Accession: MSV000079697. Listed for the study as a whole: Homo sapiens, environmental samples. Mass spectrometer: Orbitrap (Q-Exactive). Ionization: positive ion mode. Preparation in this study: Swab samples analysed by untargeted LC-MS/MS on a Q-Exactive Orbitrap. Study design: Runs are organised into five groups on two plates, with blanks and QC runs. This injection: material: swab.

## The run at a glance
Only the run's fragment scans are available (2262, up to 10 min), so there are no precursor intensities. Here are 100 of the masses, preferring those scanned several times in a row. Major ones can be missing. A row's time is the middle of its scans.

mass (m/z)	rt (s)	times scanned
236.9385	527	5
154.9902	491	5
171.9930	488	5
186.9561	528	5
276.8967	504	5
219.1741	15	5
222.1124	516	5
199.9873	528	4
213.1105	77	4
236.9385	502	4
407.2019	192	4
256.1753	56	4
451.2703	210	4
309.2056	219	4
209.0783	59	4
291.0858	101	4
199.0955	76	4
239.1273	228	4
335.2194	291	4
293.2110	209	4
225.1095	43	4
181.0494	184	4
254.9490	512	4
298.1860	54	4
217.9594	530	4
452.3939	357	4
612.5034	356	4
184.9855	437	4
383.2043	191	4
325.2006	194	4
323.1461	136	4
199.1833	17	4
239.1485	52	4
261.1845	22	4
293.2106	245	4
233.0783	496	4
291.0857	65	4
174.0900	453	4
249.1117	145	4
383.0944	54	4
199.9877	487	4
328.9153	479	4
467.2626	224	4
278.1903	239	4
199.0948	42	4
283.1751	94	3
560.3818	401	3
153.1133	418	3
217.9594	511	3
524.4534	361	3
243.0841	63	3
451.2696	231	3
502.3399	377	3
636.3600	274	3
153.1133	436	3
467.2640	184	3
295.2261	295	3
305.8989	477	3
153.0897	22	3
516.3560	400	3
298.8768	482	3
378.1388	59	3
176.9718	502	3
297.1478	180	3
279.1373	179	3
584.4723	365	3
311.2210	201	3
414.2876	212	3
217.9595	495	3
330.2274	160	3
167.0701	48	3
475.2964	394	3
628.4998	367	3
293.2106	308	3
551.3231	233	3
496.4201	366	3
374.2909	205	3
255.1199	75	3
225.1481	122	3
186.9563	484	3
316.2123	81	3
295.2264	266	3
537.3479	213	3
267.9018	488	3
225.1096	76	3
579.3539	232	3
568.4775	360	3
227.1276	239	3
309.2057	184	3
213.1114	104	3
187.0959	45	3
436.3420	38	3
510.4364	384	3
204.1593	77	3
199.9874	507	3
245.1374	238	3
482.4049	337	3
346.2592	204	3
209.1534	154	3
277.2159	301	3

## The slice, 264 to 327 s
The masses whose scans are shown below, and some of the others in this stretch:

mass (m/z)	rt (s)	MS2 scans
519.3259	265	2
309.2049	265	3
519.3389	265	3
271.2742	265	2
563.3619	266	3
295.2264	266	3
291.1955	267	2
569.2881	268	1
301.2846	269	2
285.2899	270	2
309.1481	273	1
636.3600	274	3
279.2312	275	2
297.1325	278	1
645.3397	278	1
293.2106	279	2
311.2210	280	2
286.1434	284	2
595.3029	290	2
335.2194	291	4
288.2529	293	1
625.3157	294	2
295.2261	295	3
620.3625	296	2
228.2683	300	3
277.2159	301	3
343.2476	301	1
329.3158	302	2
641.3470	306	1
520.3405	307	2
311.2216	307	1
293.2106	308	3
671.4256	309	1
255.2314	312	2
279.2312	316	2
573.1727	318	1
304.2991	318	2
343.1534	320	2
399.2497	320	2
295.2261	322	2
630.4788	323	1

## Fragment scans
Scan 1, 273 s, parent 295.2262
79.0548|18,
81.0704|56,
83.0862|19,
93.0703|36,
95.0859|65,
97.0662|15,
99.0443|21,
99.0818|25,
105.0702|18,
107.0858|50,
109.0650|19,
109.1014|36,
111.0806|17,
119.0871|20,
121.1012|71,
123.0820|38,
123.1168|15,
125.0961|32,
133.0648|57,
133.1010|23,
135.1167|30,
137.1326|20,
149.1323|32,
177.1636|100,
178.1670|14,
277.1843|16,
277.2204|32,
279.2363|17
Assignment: Fragments: 177.1636 C13H21+, 121.1012 C9H13+. C18H31O3+; most likely C18H30O3 as [M+H]+. No structure assigned. Estimated probability 0.94.

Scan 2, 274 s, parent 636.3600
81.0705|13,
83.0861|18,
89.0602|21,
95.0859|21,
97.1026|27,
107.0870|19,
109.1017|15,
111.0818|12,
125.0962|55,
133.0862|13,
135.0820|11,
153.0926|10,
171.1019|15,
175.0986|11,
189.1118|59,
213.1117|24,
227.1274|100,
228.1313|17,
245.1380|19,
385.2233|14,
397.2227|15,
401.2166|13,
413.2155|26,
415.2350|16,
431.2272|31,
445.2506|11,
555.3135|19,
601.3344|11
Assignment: Peaks explained: 227.1274 C12H19O4+, 189.1118 C9H17O4+. C30H54NO13+; most likely C30H50O13 as [M+NH4]+. No structure assigned. Estimated probability 0.95.

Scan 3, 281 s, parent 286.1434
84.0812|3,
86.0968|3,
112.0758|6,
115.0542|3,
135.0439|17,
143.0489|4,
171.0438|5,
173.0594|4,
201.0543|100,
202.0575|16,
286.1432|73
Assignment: Piperine, C17H19NO3, [M+H]+, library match (level 2). SMILES O=C(C=CC=Cc1ccc2c(c1)OCO2)N1CCCCC1

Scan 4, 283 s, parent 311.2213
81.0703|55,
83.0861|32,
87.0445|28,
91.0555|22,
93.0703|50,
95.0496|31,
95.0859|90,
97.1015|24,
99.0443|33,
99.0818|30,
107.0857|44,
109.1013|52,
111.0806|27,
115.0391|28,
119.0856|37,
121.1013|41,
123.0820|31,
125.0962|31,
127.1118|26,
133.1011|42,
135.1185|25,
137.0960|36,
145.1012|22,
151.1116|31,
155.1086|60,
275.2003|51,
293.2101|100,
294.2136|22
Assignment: Composition C18H31O4+; not identified further. Estimated probability 1.00.

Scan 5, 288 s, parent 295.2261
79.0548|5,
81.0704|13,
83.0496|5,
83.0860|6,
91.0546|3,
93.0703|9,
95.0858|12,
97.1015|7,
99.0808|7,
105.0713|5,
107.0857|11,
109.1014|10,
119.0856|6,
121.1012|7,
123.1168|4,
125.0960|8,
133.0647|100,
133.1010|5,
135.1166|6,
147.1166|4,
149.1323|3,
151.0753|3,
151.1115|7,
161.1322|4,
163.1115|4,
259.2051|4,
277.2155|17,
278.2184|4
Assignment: C18H31O3+; most likely C18H30O3 as [M+H]+. No structure assigned. Estimated probability 0.91.

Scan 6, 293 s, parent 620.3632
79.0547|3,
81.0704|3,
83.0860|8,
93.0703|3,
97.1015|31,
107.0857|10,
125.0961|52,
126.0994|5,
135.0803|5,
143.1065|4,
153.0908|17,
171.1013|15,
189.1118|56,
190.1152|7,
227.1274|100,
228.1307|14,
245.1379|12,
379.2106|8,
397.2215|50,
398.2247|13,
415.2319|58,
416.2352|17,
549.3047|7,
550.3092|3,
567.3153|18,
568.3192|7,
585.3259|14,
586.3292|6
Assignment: Assigned ions: 415.2319 C21H35O8+, 397.2215 C21H33O7+, 227.1274 C12H19O4+, 189.1118 C9H17O4+, 125.0961 C8H13O+, 97.1015 C7H13+. Ion formula probably C30H54NO12+.

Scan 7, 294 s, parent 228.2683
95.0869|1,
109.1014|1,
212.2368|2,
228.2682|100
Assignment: Composition C15H34N+; not identified further. Estimated probability 1.00. Likely class: Organonitrogen compounds.

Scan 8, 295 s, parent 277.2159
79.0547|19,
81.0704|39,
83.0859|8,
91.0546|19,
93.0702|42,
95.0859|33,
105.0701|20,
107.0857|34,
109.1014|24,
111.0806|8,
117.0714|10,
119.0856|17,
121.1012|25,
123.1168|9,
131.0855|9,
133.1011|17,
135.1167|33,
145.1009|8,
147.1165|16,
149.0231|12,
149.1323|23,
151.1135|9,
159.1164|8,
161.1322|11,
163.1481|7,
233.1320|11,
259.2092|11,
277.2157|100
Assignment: Assigned ions: 107.0857 C8H11+, 93.0702 C7H9+, 81.0704 C6H9+. Composition C18H29O2+; not identified further. Possibly formed in the source. Estimated probability 1.00.

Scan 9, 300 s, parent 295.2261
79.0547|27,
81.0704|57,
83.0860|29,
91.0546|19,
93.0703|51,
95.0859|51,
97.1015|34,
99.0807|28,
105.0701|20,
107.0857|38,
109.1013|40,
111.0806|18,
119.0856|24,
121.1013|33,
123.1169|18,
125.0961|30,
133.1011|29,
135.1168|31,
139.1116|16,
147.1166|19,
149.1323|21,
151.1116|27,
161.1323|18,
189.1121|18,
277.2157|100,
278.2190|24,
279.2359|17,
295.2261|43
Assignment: Composition C18H31O3+; not identified further. Estimated probability 1.00.

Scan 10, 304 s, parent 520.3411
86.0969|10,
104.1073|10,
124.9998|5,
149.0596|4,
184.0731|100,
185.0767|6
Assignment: [M+H]+ of LPC 18:2, C26H50NO7P (rule-based lipid annotation).

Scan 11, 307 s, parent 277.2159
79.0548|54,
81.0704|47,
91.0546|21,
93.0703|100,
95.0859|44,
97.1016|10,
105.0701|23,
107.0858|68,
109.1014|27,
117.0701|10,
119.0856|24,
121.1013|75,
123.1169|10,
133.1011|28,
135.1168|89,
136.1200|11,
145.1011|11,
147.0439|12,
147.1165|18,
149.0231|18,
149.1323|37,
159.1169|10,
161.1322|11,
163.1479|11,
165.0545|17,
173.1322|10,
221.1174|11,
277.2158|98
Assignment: Composition C18H29O2+; not identified further. Estimated probability 1.00.

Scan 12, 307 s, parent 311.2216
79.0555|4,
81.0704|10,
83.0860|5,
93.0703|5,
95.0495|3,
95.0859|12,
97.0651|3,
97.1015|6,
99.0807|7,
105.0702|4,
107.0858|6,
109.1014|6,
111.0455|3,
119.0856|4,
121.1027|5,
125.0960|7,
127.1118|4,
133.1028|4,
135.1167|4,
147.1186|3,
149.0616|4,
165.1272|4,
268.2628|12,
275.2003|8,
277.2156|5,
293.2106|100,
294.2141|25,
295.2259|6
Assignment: Assigned ions: 293.2106 C18H29O3+, 275.2003 C18H27O2+, 95.0859 C7H11+, 81.0704 C6H9+. C18H31O4+; most likely C18H30O4 as [M+H]+. No structure assigned. Estimated probability 0.71.

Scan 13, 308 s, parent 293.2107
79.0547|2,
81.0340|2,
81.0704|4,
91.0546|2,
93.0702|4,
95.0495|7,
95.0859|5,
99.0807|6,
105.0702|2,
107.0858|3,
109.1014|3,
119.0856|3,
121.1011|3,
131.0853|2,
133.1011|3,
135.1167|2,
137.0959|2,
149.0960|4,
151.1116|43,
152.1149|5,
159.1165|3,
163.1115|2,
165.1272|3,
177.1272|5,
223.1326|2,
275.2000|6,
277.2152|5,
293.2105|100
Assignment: Appears at about the same time as scan 12, and together they fit one molecule, C18H30O4, as [M+H]+ there and [M+H-H2O]+ here. The ion is then C18H29O3+.

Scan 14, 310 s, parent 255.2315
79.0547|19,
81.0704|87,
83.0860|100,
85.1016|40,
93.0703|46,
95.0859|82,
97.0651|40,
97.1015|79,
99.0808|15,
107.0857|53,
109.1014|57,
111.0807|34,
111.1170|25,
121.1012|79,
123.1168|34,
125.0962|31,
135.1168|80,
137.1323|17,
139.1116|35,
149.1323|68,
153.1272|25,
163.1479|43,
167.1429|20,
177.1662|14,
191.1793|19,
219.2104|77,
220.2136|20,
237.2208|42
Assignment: Fragment formulas: 83.0860 C6H11+, 81.0704 C6H9+. Composition C16H31O2+; not identified further. Estimated probability 1.00. Likely class: Fatty Acyls.

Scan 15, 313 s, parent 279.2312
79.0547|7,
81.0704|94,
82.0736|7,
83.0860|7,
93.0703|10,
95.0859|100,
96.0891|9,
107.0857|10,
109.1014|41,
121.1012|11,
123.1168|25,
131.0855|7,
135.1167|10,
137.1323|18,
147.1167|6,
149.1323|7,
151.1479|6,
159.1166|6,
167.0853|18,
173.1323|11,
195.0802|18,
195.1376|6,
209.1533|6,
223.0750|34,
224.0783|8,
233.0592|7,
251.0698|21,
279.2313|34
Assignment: Composition C18H31O2+; not identified further. Estimated probability 1.00.

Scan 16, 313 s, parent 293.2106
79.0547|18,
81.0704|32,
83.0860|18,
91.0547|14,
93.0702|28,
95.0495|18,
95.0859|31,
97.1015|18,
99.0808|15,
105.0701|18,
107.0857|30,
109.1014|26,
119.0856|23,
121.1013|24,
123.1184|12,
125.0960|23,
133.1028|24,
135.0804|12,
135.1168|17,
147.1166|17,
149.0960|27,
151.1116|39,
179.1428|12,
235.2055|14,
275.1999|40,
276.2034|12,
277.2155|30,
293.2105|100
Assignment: Elutes with scan 12, and together they fit one molecule, C18H30O4, as [M+H]+ there and [M+H-H2O]+ here. The ion is then C18H29O3+.

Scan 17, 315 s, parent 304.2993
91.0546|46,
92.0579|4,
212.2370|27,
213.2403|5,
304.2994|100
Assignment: Benzododecinium, CCCCCCCCCCCC[N+](C)(C)Cc1ccccc1 or a close isomer (C21H38N, [M]+). Estimated probability 0.96. Likely class: Benzene and substituted derivatives.

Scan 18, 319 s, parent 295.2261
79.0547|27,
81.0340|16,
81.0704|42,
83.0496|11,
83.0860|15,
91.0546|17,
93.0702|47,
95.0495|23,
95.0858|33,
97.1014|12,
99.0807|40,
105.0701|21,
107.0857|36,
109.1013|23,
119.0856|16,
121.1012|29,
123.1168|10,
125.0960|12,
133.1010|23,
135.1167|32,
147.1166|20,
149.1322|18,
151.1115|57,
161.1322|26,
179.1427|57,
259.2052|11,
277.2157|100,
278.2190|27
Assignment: Composition C18H31O3+; not identified further. Estimated probability 1.00.

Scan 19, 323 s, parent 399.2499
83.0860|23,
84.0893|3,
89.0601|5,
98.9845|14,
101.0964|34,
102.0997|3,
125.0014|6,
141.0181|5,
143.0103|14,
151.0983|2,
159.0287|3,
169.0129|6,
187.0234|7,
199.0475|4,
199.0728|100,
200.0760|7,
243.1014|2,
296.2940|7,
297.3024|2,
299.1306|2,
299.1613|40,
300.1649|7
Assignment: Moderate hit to Tri(butoxyethyl)phosphate, CCCCOCCOP(=O)(OCCOCCCC)OCCOCCCC; C18H39O7P as [M+H]+. The formula is firmer than the structure. Class: Organic acids and derivatives > Organic phosphoric acids and derivatives.

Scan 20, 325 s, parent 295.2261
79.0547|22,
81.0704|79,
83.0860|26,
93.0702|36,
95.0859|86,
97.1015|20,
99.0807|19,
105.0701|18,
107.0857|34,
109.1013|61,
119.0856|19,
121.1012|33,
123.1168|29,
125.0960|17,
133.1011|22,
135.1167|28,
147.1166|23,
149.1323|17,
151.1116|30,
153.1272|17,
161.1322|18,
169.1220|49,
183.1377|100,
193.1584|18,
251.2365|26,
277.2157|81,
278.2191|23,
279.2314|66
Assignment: C18H31O3+; most likely C18H30O3 as [M+H]+. No structure assigned. Estimated probability 0.84.

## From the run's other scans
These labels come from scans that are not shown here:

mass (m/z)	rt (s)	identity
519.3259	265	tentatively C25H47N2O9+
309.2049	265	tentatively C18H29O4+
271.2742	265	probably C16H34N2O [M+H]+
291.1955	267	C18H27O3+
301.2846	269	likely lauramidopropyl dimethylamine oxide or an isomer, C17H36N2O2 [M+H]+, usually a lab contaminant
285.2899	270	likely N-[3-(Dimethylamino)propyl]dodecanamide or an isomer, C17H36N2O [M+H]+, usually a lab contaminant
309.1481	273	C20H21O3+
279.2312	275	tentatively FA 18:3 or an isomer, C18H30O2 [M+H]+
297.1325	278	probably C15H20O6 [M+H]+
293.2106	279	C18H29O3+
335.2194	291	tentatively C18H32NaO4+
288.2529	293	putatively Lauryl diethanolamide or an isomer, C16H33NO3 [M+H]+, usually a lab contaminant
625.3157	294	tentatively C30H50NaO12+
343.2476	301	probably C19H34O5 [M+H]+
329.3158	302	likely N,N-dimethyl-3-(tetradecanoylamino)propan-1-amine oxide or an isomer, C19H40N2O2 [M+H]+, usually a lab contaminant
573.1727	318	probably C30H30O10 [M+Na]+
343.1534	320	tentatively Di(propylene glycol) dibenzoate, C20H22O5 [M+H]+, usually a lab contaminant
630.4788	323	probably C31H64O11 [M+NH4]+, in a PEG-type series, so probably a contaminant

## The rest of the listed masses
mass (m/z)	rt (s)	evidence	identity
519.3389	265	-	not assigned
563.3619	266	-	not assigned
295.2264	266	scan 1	probably C18H30O3 [M+H]+
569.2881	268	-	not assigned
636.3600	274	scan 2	probably C30H50O13 [M+NH4]+
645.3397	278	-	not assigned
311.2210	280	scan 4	C18H31O4+
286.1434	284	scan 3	putatively Piperine, C17H19NO3 [M+H]+
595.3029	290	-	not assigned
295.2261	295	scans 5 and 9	probably C18H30O3 [M+H]+
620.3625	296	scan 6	tentatively C30H54NO12+
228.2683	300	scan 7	C15H34N+
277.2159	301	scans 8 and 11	C18H29O2+
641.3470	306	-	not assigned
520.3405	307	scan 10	LPC 18:2, C26H50NO7P [M+H]+
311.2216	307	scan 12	probably C18H30O4 [M+H]+
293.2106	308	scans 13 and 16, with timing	probably [M+H-H2O]+ of the molecule that gives 311.2216 (C18H30O4)
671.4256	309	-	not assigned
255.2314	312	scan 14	C16H31O2+
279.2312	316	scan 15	C18H31O2+
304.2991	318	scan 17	Benzododecinium or an isomer, C21H38N [M]+, usually a lab contaminant
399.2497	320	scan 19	tentatively Tri(butoxyethyl)phosphate or an isomer, C18H39O7P [M+H]+, usually a lab contaminant
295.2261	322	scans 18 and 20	probably C18H30O3 [M+H]+

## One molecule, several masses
- At 307 s, 2 masses probably come from one molecule, C18H30O4: 311.2216 [M+H]+ and 293.2106 [M+H-H2O]+.